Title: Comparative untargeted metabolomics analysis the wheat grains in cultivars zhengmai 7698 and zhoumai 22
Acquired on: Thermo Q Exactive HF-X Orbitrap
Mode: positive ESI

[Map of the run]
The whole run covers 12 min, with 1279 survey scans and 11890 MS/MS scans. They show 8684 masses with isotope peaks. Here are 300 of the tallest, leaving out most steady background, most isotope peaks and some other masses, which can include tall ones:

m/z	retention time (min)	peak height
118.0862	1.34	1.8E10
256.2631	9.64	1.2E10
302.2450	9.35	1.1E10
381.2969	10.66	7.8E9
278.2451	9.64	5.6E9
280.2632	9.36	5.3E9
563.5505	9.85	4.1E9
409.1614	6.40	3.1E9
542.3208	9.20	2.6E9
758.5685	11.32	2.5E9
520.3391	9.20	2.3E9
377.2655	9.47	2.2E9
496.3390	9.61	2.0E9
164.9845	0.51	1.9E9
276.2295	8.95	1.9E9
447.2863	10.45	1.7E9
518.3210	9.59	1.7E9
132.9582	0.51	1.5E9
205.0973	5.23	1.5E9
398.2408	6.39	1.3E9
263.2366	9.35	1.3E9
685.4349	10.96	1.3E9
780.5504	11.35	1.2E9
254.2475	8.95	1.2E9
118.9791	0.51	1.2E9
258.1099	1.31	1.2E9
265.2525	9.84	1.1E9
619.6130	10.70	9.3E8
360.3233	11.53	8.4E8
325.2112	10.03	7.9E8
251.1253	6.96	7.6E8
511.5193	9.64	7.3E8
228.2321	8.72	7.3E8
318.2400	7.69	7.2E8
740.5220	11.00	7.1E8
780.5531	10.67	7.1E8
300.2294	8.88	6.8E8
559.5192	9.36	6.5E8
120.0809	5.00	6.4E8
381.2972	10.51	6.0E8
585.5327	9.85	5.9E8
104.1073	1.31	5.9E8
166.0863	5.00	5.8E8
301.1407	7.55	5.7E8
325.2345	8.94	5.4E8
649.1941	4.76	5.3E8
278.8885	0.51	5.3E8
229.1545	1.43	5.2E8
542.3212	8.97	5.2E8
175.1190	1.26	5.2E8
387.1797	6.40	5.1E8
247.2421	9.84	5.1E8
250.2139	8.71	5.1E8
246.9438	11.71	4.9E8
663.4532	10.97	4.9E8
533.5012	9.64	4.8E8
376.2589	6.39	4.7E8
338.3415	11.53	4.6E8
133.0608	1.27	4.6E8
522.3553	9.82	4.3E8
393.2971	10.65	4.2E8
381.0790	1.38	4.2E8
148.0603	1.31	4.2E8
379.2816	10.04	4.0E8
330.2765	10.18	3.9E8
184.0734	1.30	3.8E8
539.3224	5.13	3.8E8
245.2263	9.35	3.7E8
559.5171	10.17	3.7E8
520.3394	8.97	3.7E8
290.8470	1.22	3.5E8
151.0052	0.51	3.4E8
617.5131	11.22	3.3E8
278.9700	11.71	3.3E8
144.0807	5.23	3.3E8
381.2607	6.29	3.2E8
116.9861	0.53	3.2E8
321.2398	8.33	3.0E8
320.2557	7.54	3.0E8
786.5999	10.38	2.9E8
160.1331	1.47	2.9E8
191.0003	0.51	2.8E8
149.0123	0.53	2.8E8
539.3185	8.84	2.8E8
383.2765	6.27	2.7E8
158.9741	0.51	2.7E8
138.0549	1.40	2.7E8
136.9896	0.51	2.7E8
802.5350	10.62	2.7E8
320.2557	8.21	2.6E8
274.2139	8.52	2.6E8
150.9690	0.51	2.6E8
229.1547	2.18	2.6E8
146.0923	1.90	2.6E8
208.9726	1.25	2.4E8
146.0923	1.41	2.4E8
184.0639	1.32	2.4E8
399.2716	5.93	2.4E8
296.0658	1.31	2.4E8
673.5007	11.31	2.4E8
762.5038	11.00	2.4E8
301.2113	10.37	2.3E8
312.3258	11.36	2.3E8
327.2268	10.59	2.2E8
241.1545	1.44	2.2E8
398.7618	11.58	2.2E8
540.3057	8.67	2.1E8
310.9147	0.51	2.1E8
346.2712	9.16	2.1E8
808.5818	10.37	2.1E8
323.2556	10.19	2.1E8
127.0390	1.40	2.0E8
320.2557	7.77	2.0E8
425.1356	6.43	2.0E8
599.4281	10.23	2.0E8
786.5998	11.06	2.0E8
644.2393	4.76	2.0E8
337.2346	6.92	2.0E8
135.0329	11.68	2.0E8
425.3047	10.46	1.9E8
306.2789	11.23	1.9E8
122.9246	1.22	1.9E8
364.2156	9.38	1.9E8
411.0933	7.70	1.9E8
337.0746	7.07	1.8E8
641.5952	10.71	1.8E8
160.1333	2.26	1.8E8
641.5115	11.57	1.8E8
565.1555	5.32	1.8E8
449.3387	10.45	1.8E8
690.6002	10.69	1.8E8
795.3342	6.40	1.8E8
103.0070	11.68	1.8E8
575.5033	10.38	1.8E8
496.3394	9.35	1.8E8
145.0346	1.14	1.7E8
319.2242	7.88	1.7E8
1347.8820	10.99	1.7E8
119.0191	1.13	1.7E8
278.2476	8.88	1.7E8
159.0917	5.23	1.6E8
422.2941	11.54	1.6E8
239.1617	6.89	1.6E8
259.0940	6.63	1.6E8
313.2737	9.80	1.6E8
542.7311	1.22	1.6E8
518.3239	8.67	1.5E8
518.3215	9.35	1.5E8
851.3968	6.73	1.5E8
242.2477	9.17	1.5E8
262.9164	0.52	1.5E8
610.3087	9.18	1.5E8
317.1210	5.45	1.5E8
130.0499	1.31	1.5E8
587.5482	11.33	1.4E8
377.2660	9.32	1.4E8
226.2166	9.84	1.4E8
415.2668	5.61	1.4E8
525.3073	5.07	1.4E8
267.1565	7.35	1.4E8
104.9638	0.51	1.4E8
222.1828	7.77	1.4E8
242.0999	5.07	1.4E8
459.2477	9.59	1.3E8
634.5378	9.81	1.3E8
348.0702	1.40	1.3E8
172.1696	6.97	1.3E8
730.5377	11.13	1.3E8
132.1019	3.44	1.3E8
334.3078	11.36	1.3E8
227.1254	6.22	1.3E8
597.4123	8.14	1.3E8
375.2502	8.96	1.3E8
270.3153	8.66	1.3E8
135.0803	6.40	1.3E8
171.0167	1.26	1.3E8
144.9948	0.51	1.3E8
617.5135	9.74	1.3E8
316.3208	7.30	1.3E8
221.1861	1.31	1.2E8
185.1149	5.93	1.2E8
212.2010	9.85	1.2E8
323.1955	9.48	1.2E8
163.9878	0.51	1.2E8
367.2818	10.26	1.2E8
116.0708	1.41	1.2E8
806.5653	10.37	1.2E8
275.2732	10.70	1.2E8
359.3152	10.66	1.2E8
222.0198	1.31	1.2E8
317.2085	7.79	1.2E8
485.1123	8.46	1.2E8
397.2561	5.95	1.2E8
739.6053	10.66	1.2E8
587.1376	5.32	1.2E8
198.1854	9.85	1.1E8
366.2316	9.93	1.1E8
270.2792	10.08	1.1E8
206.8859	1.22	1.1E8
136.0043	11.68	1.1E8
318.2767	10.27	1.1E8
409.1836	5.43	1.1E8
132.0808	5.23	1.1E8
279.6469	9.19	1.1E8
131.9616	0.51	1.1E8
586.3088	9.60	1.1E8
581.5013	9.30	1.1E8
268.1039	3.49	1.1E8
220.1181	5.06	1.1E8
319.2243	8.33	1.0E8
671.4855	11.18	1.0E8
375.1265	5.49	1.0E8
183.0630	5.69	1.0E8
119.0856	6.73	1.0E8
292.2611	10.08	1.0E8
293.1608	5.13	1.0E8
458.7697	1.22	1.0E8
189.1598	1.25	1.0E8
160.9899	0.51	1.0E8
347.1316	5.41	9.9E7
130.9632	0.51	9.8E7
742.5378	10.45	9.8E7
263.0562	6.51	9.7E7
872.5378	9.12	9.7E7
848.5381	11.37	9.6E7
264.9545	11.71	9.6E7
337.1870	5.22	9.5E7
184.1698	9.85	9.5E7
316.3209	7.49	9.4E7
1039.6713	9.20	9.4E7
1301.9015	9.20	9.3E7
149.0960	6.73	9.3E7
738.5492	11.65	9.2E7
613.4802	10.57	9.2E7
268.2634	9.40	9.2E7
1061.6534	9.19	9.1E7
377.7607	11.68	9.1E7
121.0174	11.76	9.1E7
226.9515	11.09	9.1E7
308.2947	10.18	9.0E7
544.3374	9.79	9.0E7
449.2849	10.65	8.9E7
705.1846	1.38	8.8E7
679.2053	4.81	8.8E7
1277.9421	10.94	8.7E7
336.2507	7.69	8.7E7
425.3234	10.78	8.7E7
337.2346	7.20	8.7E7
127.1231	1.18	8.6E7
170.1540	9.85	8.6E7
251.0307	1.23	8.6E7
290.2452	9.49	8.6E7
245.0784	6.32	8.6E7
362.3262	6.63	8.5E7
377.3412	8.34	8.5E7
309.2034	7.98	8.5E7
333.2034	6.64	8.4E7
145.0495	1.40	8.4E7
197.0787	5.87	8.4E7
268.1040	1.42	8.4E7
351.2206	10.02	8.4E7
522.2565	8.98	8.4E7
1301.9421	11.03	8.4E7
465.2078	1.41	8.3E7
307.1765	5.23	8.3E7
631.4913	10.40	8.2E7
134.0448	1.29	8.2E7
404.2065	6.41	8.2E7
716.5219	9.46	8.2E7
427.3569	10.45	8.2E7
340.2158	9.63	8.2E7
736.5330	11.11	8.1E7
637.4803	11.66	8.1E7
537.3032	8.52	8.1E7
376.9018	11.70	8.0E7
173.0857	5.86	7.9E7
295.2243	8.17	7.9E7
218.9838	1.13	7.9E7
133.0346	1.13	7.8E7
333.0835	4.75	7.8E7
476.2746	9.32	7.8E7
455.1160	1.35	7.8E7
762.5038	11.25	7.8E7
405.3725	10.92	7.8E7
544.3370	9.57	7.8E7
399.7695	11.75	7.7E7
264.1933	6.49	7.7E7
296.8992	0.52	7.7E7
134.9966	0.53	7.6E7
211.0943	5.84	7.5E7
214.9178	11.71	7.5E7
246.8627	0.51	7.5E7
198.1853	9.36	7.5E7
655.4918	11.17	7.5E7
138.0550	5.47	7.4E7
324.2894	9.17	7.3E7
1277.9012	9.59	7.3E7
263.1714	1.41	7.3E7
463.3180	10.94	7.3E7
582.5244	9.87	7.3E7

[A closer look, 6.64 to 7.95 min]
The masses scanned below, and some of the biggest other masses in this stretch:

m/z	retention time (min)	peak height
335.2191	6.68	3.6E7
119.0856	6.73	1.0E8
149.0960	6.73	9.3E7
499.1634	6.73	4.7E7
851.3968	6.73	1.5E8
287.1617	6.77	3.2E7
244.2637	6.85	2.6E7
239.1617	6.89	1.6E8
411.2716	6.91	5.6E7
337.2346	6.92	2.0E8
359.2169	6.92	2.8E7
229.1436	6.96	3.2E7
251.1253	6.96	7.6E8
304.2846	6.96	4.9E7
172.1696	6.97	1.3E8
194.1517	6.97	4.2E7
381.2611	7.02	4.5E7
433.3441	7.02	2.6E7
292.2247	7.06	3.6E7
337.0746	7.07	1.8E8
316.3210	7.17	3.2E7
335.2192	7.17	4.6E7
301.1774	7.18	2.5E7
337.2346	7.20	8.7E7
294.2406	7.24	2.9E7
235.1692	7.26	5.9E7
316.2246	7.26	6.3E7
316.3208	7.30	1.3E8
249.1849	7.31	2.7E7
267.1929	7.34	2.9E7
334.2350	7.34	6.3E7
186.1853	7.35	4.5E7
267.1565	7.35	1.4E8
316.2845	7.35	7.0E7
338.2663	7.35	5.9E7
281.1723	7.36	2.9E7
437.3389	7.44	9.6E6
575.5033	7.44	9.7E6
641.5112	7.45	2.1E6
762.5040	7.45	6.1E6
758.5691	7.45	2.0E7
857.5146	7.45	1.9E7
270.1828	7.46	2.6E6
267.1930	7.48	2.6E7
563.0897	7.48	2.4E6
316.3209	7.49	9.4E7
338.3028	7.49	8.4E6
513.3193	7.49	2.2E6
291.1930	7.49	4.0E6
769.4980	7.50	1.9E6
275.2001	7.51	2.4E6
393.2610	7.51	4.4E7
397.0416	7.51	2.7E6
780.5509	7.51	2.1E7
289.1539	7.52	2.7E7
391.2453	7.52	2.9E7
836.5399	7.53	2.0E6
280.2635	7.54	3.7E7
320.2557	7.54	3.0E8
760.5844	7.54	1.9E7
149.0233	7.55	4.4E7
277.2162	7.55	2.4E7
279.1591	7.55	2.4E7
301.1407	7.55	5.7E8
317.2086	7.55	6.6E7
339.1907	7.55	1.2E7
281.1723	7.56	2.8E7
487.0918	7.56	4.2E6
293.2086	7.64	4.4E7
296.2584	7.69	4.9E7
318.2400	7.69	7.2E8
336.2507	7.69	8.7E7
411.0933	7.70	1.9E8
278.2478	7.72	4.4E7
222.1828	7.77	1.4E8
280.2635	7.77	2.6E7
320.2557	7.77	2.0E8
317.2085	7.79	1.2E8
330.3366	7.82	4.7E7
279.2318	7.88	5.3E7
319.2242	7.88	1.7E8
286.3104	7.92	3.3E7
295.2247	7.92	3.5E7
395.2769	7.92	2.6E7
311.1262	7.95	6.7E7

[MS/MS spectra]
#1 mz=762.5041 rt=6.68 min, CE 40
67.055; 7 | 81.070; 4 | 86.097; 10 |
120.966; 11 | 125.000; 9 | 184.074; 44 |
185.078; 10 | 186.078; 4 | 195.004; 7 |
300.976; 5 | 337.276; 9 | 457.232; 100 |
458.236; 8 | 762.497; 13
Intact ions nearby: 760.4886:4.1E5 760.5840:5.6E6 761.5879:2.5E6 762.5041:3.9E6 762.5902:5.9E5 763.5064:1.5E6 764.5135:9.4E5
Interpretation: Best ion formula, uncertain: C41H74NNaO8P+. Estimated probability 0.57.
Peak formulas, by exact mass: 67.055 = C5H7+; 81.070 = C6H9+; 86.097 = C5H12N+; 195.004 = C3H9NaO6P+; 337.276 = C21H37O3+; 457.232 = C21H39NaO7P+

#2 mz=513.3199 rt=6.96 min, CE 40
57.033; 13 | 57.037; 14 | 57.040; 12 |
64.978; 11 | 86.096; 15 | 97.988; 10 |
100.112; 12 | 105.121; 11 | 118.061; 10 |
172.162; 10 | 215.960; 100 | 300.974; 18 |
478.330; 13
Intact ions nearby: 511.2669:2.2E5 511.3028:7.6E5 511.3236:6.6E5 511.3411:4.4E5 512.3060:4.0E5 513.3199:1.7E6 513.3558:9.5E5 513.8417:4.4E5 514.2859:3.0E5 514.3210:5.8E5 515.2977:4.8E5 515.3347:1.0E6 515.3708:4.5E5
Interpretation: Fragments with one fitting formula: 100.112 C6H14N+, 86.096 C5H12N+, 57.033 C3H5O+. Formula: undetermined. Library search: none.

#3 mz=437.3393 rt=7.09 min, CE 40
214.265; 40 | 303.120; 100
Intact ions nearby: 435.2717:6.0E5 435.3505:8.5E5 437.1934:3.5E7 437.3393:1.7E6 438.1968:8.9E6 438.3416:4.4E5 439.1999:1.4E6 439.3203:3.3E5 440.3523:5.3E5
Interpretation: Ion formula C28H46NaO2+; adduct and structure open. This ion alone may not settle the call. The spectrum may be mixed.

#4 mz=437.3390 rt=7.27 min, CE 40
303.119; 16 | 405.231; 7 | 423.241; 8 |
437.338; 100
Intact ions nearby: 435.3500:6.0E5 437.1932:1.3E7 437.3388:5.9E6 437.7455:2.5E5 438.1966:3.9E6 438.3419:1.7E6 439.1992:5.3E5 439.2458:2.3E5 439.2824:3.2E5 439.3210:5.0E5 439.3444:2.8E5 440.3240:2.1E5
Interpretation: Ion formula C28H46NaO2+; adduct and structure open. This ion alone may not settle the call. The spectrum may be mixed.

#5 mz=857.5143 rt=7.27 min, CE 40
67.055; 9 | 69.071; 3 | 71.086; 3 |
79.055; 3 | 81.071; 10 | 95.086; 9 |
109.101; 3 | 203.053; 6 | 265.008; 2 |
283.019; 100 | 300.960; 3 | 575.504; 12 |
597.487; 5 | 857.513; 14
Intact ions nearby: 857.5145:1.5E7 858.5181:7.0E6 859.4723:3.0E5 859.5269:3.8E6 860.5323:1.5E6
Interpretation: C43H79NaO13P+; most likely C43H79O13P as [M+Na]+. No structure assigned. Estimated probability 0.98. Likely class: Glycerophospholipids.
Peak formulas, by exact mass: 67.055 = C5H7+; 81.071 = C6H9+; 95.086 = C7H11+; 203.053 = C6H12NaO6+; 283.019 = C6H13NaO9P+; 857.513 = C43H79NaO13P+ (precursor)

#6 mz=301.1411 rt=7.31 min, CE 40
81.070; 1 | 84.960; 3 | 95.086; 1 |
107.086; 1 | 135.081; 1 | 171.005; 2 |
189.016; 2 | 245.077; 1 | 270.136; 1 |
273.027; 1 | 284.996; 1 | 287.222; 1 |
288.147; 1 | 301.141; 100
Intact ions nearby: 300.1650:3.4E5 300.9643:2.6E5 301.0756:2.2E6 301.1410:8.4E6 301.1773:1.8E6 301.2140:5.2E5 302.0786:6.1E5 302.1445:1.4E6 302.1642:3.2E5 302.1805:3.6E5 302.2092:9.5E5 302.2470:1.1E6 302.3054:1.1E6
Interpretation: Ion formula C16H22NaO4+; adduct and structure open. A better scan would help confirm this.

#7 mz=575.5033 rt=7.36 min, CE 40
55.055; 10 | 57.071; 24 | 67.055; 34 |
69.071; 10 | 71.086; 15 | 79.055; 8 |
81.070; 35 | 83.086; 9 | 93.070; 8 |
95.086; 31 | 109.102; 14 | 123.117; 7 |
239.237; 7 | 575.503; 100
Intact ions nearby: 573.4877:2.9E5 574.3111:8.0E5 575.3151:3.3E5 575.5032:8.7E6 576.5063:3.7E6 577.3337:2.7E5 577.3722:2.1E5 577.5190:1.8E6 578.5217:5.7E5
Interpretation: C37H67O4+; most likely C37H68O5 as [M+H-H2O]+. No structure assigned. Estimated probability 0.95. Likely class: Glycerolipids.
Peak formulas, by exact mass: 55.055 = C4H7+; 57.071 = C4H9+; 67.055 = C5H7+; 69.071 = C5H9+; 71.086 = C5H11+; 79.055 = C6H7+; 81.070 = C6H9+; 83.086 = C6H11+; 93.070 = C7H9+; 95.086 = C7H11+; 109.102 = C8H13+; 123.117 = C9H15+; 239.237 = C16H31O+; 575.503 = C37H67O4+ (precursor)

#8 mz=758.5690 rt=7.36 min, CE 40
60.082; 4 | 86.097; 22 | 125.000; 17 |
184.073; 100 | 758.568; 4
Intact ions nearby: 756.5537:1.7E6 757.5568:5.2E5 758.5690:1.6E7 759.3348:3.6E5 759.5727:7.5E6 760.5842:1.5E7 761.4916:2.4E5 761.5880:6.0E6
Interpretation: Level 3: PC 34:2 | C42H80NO8P | [M+H]+.
Peak formulas, by exact mass: 86.097 = C5H12N+; 125.000 = C2H6O4P+; 184.073 = C5H15NO4P+; 758.568 = C42H81NO8P+ (precursor)

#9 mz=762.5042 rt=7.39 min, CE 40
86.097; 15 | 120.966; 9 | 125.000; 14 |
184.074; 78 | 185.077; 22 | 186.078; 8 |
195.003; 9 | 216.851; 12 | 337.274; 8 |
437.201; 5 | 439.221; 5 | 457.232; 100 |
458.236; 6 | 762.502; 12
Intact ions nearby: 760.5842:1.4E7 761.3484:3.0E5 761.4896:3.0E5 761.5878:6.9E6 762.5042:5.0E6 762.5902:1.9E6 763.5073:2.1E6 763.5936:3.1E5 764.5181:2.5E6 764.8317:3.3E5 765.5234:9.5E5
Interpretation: Best ion formula, uncertain: C41H74NNaO8P+. Estimated probability 0.57.
Peak formulas, by exact mass: 86.097 = C5H12N+; 195.003 = C3H9NaO6P+; 337.274 = C21H37O3+; 457.232 = C21H39NaO7P+; 762.502 = C41H74NNaO8P+ (precursor)

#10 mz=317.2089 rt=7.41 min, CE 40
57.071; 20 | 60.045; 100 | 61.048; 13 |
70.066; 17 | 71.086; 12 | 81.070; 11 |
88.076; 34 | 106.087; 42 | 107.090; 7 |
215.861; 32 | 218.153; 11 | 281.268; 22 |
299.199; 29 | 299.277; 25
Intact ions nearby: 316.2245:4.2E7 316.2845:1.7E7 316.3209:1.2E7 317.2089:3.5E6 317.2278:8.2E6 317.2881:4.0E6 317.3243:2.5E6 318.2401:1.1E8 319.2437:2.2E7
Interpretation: Fragments with one fitting formula: 106.087 C4H12NO2+, 88.076 C4H10NO+, 81.070 C6H9+, 71.086 C5H11+, 70.066 C4H8N+, 60.045 C2H6NO+, 57.071 C4H9+. Formula: undetermined. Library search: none. The spectrum may be mixed.

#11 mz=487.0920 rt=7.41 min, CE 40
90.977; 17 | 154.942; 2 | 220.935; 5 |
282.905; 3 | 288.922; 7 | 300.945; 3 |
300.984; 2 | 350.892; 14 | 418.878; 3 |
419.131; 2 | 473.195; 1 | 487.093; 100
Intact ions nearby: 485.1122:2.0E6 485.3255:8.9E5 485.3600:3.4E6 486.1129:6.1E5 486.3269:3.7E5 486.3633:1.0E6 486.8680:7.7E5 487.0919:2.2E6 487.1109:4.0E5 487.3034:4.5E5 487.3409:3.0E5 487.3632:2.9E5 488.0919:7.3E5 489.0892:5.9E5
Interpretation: Reads as inorganic or metal-containing ion. Estimated probability 0.80. The spectrum may be mixed.

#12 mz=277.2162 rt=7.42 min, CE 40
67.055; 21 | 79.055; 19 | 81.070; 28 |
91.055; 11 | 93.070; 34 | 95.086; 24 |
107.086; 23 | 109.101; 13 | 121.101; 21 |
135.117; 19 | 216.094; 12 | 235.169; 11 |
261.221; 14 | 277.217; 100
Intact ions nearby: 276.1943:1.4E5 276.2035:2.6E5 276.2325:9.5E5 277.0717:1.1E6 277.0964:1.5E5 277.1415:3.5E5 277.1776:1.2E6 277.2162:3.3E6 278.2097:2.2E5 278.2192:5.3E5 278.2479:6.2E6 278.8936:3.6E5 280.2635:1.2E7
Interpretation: Ion formula C18H29O2+; adduct and structure open. Estimated probability 1.00.
Peak formulas, by exact mass: 67.055 = C5H7+; 79.055 = C6H7+; 81.070 = C6H9+; 91.055 = C7H7+; 93.070 = C7H9+; 95.086 = C7H11+; 107.086 = C8H11+; 109.101 = C8H13+; 121.101 = C9H13+; 135.117 = C10H15+; 235.169 = C15H23O2+ (C3H6 lost); 277.217 = C18H29O2+ (precursor)

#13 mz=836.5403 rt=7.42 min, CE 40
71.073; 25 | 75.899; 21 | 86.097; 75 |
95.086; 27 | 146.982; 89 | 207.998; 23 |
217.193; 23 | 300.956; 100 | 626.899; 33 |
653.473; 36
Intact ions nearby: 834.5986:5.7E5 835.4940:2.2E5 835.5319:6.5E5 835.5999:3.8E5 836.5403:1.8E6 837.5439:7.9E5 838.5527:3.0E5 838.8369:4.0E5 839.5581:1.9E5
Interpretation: Best ion formula, uncertain: C44H80NNaO10P+. Estimated probability 0.74.
Peak formulas, by exact mass: 86.097 = C5H12N+; 95.086 = C7H11+; 146.982 = C2H5NaO4P+; 207.998 = C3H8NNaO6P+; 653.473 = C41H66O4P+

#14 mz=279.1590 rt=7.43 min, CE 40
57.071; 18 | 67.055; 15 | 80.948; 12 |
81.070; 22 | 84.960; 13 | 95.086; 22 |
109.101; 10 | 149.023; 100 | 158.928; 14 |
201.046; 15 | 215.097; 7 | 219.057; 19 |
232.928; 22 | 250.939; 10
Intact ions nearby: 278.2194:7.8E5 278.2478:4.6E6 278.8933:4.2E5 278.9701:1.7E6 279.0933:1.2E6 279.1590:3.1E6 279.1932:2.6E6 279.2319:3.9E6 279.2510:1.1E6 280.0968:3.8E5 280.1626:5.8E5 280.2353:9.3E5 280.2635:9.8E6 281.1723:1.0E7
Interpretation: [M+H]+ of C16H22O4; a weak lead is Dibutyl phthalate, CCCCOC(=O)c1ccccc1C(=O)OCCCC or something close to it. Estimated probability 0.63. Likely class: Benzene and substituted derivatives. The spectrum may be mixed.
Peak formulas, by exact mass: 57.071 = C4H9+; 67.055 = C5H7+; 81.070 = C6H9+; 95.086 = C7H11+; 109.101 = C8H13+; 149.023 = C8H5O3+

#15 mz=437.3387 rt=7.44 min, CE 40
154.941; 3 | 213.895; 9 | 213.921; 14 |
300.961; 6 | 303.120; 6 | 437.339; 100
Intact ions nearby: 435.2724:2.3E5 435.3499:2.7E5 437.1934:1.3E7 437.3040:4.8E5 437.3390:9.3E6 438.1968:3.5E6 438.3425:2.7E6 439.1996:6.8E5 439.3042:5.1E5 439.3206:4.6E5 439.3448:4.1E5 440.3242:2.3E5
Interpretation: Ion formula C28H46NaO2+; adduct and structure open. This ion alone may not settle the call. The spectrum may be mixed.

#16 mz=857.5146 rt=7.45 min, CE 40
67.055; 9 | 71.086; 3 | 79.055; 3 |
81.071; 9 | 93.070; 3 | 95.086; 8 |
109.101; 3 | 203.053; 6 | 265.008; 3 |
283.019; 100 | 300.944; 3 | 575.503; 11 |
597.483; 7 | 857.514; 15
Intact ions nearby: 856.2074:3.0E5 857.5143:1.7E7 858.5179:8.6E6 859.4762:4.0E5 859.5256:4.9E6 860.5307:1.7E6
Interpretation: C43H79NaO13P+; most likely C43H79O13P as [M+Na]+. No structure assigned. Estimated probability 0.98. Likely class: Glycerophospholipids.
Peak formulas, by exact mass: 67.055 = C5H7+; 81.071 = C6H9+; 95.086 = C7H11+; 203.053 = C6H12NaO6+; 283.019 = C6H13NaO9P+; 857.514 = C43H79NaO13P+ (precursor)

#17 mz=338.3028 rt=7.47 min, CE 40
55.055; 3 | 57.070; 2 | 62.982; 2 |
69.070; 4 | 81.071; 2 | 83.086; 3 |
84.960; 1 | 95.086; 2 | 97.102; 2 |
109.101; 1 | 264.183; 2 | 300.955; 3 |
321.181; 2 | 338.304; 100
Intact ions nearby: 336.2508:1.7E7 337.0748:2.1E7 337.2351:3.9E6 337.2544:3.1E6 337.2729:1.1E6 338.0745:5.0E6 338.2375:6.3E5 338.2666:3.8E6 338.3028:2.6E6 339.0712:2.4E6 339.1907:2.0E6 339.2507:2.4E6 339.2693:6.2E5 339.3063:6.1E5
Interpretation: Ion formula C19H41NNaO2+; adduct and structure open. This ion alone may not settle the call. Estimated probability 0.98.
Peak formulas, by exact mass: 55.055 = C4H7+; 57.070 = C4H9+; 69.070 = C5H9+; 81.071 = C6H9+; 83.086 = C6H11+; 95.086 = C7H11+; 97.102 = C7H13+; 109.101 = C8H13+; 338.304 = C19H41NNaO2+ (precursor)

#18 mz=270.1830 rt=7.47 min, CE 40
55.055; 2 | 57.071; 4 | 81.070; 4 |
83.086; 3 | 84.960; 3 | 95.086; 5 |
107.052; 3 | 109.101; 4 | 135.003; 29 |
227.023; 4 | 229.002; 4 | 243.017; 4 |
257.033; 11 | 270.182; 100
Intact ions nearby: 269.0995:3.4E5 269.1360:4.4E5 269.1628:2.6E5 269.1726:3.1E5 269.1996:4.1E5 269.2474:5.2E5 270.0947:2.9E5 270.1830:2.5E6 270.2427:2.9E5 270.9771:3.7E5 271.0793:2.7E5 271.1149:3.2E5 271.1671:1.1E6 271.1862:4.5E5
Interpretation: Ion formula C16H25NNaO+; adduct and structure open. This ion alone may not settle the call.

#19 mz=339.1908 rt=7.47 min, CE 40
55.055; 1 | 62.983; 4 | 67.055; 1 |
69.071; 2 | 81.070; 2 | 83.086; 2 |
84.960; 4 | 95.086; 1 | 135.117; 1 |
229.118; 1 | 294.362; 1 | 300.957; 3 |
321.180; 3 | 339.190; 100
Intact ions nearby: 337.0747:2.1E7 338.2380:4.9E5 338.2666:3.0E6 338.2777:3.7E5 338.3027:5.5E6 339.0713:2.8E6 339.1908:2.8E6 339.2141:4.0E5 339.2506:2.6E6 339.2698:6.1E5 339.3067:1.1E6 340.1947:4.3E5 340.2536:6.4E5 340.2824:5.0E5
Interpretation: Mass differences fit H2O to 321.180. Fragments with one fitting formula: 135.117 C10H15+, 95.086 C7H11+, 83.086 C6H11+, 81.070 C6H9+, 69.071 C5H9+, 67.055 C5H7+, 55.055 C4H7+. Formula: undetermined. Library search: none. The spectrum may be mixed.

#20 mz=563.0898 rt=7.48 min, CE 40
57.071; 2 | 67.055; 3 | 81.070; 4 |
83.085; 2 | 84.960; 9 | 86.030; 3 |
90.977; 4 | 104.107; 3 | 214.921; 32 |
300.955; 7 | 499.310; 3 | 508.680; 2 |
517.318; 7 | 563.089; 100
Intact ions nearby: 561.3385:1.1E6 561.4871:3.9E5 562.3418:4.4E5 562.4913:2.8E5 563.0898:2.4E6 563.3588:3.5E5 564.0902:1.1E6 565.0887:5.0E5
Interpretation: Fragments with one fitting formula: 104.107 C5H14NO+, 83.085 C6H11+, 81.070 C6H9+, 67.055 C5H7+, 57.071 C4H9+. Formula: undetermined. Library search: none.

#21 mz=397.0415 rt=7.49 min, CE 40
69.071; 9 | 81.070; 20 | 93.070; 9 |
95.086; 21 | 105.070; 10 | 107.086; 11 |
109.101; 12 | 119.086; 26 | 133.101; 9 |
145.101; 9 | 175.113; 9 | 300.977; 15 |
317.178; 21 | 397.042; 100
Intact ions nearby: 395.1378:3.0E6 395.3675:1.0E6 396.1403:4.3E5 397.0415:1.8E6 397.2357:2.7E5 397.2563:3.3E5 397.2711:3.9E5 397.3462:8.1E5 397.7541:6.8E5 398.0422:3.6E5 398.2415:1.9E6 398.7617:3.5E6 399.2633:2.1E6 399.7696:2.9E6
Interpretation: Fragments with one fitting formula: 145.101 C11H13+, 133.101 C10H13+, 119.086 C9H11+, 109.101 C8H13+, 107.086 C8H11+, 105.070 C8H9+, 95.086 C7H11+, 93.070 C7H9+, 81.070 C6H9+, 69.071 C5H9+. Formula: undetermined. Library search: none. The spectrum may be mixed.

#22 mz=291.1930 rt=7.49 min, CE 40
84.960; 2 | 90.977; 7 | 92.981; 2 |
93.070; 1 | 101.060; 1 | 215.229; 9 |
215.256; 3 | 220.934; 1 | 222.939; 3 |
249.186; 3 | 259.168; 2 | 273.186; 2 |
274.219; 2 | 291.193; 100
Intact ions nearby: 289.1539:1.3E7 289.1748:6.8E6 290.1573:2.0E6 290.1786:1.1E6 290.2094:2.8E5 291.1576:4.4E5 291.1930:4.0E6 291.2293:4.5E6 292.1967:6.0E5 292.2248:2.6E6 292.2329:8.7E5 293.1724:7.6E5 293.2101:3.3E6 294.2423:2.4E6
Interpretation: Fragments with one fitting formula: 101.060 C5H9O2+, 93.070 C7H9+. Formula: undetermined. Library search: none. The spectrum may be mixed.

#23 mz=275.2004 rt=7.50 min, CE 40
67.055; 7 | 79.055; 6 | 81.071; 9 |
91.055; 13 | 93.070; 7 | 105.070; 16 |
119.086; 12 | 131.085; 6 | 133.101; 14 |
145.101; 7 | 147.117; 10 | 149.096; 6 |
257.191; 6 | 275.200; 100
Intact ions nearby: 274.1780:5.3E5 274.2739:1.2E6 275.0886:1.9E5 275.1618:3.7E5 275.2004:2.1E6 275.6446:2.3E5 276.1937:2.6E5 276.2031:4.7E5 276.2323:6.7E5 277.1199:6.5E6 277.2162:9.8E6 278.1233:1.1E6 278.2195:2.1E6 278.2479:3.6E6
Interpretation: Ion formula C18H27O2+; adduct and structure open. Estimated probability 1.00. Likely class: Fatty Acyls.
Peak formulas, by exact mass: 67.055 = C5H7+; 79.055 = C6H7+; 81.071 = C6H9+; 91.055 = C7H7+; 93.070 = C7H9+; 105.070 = C8H9+; 119.086 = C9H11+; 131.085 = C10H11+; 133.101 = C10H13+; 145.101 = C11H13+; 147.117 = C11H15+; 149.096 = C10H13O+; 257.191 = C18H25O+ (H2O lost); 275.200 = C18H27O2+ (precursor)

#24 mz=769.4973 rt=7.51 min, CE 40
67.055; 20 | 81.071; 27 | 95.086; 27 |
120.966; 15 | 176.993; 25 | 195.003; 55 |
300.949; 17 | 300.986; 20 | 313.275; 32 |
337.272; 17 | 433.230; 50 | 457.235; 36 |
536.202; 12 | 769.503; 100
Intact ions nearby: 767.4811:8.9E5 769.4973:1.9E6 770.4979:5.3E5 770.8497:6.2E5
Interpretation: Best ion formula, uncertain: C40H75NaO10P+. Estimated probability 0.54.
Peak formulas, by exact mass: 67.055 = C5H7+; 81.071 = C6H9+; 95.086 = C7H11+; 176.993 = C3H7NaO5P+; 195.003 = C3H9NaO6P+; 313.275 = C19H37O3+; 337.272 = C19H38NaO3+; 769.503 = C40H75NaO10P+ (precursor)

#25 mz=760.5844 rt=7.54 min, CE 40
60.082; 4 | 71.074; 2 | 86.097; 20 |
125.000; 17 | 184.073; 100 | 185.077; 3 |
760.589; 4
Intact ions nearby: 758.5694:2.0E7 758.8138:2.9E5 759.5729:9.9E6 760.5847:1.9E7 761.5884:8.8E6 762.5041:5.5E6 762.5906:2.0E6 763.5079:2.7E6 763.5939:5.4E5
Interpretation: [M+H]+ of PC 34:1, C42H82NO8P (rule-based lipid annotation).
Peak formulas, by exact mass: 86.097 = C5H12N+; 125.000 = C2H6O4P+; 184.073 = C5H15NO4P+; 760.589 = C42H83NO8P+ (precursor)

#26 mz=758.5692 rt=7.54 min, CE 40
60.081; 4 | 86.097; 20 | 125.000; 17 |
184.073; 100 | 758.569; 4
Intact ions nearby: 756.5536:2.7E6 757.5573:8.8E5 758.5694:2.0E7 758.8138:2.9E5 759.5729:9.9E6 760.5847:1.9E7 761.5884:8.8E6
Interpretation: Level 3: PC 34:2 | C42H80NO8P | [M+H]+.
Peak formulas, by exact mass: 86.097 = C5H12N+; 125.000 = C2H6O4P+; 184.073 = C5H15NO4P+; 758.569 = C42H81NO8P+ (precursor)

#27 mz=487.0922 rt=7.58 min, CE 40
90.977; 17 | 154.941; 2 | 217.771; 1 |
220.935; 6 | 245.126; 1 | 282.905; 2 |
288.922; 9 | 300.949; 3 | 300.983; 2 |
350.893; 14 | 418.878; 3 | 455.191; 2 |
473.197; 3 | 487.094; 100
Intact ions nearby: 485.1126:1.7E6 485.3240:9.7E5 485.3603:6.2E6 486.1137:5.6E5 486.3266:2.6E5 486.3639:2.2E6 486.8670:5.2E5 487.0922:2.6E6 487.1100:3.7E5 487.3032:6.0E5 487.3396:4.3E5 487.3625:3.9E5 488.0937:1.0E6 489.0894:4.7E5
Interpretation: Reads as inorganic or metal-containing ion. Estimated probability 0.80. The spectrum may be mixed.

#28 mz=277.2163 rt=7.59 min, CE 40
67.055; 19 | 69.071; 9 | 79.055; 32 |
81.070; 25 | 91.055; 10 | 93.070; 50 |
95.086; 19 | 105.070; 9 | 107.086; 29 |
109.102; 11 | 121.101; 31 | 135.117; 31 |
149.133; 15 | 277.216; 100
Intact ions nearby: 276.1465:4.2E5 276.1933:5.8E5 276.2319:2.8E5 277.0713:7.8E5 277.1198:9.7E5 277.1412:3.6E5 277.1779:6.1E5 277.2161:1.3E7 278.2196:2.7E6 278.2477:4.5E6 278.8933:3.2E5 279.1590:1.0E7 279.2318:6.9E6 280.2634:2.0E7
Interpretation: Ion formula C18H29O2+; adduct and structure open. Estimated probability 1.00.
Peak formulas, by exact mass: 67.055 = C5H7+; 69.071 = C5H9+; 79.055 = C6H7+; 81.070 = C6H9+; 91.055 = C7H7+; 93.070 = C7H9+; 95.086 = C7H11+; 105.070 = C8H9+; 107.086 = C8H11+; 109.102 = C8H13+; 121.101 = C9H13+; 135.117 = C10H15+; 149.133 = C11H17+; 277.216 = C18H29O2+ (precursor)

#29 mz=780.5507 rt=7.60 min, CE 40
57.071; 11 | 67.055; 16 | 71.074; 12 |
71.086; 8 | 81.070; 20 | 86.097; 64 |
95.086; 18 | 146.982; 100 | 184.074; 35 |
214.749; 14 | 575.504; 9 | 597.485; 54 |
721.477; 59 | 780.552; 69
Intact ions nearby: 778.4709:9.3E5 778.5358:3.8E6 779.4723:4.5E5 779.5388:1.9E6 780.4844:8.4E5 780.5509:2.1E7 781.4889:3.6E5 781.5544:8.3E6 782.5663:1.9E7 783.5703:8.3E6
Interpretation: Ion formula C42H80NNaO8P+; adduct and structure open. Estimated probability 0.96. Likely class: Glycerophospholipids.
Peak formulas, by exact mass: 57.071 = C4H9+; 67.055 = C5H7+; 71.086 = C5H11+; 81.070 = C6H9+; 86.097 = C5H12N+; 95.086 = C7H11+; 146.982 = C2H5NaO4P+; 721.477 = C39H71NaO8P+ (C3H9N lost); 780.552 = C42H80NNaO8P+ (precursor)

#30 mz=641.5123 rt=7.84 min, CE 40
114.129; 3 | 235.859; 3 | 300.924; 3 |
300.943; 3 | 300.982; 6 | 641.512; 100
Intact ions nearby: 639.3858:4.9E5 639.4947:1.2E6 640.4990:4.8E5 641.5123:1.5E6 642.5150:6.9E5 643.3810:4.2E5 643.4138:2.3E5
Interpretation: Reads as inorganic or metal-containing ion. Estimated probability 0.65.

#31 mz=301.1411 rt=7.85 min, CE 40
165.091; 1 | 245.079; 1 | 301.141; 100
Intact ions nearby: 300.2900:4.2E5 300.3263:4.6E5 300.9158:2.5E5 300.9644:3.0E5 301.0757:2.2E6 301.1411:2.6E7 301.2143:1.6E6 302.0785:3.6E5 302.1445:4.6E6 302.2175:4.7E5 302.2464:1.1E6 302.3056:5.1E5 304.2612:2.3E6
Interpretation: This mass peaks at the same time as that of scan 14, and together they fit one molecule, C16H22O4, as [M+H]+ there and [M+Na]+ here. That would make the ion C16H22NaO4+.
Peak formulas, by exact mass: 165.091 = C10H13O2+; 245.079 = C12H14NaO4+ (C4H8 lost); 301.141 = C16H22NaO4+ (precursor)

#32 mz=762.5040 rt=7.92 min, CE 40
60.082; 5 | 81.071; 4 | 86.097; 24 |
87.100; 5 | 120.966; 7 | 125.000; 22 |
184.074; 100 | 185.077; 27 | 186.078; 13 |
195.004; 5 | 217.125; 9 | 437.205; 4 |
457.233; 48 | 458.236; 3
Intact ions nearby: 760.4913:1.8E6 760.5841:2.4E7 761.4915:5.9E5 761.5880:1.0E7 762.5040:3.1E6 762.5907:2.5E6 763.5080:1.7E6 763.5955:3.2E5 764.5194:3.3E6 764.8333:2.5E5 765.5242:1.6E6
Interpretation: Best ion formula, uncertain: C41H74NNaO8P+. Estimated probability 0.57.
Peak formulas, by exact mass: 60.082 = C3H10N+; 81.071 = C6H9+; 86.097 = C5H12N+; 457.233 = C21H39NaO7P+

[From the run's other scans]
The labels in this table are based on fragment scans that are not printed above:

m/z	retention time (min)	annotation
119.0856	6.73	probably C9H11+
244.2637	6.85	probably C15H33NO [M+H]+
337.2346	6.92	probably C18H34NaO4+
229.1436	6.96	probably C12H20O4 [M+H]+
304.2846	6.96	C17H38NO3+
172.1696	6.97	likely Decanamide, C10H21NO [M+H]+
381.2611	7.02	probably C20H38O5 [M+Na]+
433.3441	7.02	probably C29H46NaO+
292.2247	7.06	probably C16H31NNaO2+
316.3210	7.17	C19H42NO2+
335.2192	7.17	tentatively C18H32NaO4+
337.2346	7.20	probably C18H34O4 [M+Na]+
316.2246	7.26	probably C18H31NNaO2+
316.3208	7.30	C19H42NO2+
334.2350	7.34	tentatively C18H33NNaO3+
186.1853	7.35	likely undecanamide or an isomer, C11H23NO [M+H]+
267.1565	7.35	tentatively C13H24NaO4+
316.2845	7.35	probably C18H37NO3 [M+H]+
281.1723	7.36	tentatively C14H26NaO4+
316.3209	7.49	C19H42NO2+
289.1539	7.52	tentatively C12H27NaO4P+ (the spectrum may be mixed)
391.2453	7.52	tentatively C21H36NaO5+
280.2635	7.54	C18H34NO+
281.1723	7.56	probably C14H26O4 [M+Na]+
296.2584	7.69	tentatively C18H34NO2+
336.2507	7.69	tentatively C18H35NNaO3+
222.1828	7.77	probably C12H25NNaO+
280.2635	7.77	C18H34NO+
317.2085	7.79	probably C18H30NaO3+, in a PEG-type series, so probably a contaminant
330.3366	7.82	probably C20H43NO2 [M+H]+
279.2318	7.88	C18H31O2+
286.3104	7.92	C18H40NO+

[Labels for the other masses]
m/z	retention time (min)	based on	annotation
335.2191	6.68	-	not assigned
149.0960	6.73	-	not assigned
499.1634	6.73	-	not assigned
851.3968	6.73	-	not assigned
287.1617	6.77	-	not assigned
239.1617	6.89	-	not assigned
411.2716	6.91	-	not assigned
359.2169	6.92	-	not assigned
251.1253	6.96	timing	probably [M+Na]+ of the molecule that gives 229.1436 (C12H20O4)
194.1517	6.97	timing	probably [M+Na]+ of the molecule that gives 172.1696 (likely Decanamide)
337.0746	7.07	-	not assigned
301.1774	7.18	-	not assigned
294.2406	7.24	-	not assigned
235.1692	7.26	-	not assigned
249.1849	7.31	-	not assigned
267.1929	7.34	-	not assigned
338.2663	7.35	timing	probably [M+Na]+ of the molecule that gives 316.2845 (C18H37NO3)
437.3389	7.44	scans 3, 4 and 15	probably C28H46NaO2+ (the spectrum may be mixed)
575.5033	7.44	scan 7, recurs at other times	probably C37H68O5 [M+H-H2O]+ (perhaps background, or a peak's tail)
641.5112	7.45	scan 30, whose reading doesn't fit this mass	not assigned
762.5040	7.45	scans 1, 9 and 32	tentatively C41H74NNaO8P+
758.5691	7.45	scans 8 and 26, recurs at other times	PC 34:2, C42H80NO8P [M+H]+ (perhaps background, or a peak's tail)
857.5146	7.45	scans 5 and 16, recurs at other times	probably C43H79O13P [M+Na]+ (perhaps background, or a peak's tail)
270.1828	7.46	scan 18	probably C16H25NNaO+
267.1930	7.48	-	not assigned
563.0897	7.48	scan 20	not assigned
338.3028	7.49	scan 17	probably C19H41NNaO2+
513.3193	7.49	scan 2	not assigned
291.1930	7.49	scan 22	not assigned
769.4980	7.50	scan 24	tentatively C40H75NaO10P+
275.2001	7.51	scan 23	C18H27O2+
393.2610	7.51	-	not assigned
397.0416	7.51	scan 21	not assigned
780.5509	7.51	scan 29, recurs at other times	C42H80NNaO8P+ (perhaps background, or a peak's tail)
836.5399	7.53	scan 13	tentatively C44H80NNaO10P+
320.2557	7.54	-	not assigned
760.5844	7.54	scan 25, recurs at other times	PC 34:1, C42H82NO8P [M+H]+ (perhaps background, or a peak's tail)
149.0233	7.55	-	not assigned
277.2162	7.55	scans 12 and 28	C18H29O2+
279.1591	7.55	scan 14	tentatively Dibutyl phthalate or an isomer, C16H22O4 [M+H]+ (the spectrum may be mixed), usually a lab contaminant
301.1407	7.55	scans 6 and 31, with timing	probably [M+Na]+ of the molecule that gives 279.1591 (tentatively Dibutyl phthalate or an isomer), usually a lab contaminant
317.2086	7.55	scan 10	not assigned
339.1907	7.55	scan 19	not assigned
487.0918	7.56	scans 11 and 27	probably an inorganic or metal-containing ion
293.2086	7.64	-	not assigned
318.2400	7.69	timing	probably [M+Na]+ of the molecule that gives 296.2584 (tentatively C18H33NO2)
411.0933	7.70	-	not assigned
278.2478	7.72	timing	probably [M+H-H2O]+ of the molecule that gives 296.2584 (tentatively C18H33NO2)
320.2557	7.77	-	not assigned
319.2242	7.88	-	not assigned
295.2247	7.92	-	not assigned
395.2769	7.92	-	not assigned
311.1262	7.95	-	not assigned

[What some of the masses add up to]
- At 6.96 min, 2 masses probably come from one molecule, C12H20O4: 229.1436 [M+H]+ and 251.1253 [M+Na]+.
- At 6.97 min, 2 masses probably come from one molecule, likely Decanamide (C10H21NO): 172.1696 [M+H]+ and 194.1517 [M+Na]+.
- At 7.35 min, 2 masses probably come from one molecule, C18H37NO3: 316.2845 [M+H]+ and 338.2663 [M+Na]+.
- At 7.55 min, 2 masses probably come from one molecule, tentatively Dibutyl phthalate or an isomer (C16H22O4), usually a lab contaminant: 279.1591 [M+H]+ and 301.1407 [M+Na]+.
- At 7.69 min, 3 masses probably come from one molecule, C18H33NO2: 296.2584 [M+H]+, 318.2400 [M+Na]+ and 278.2478 [M+H-H2O]+.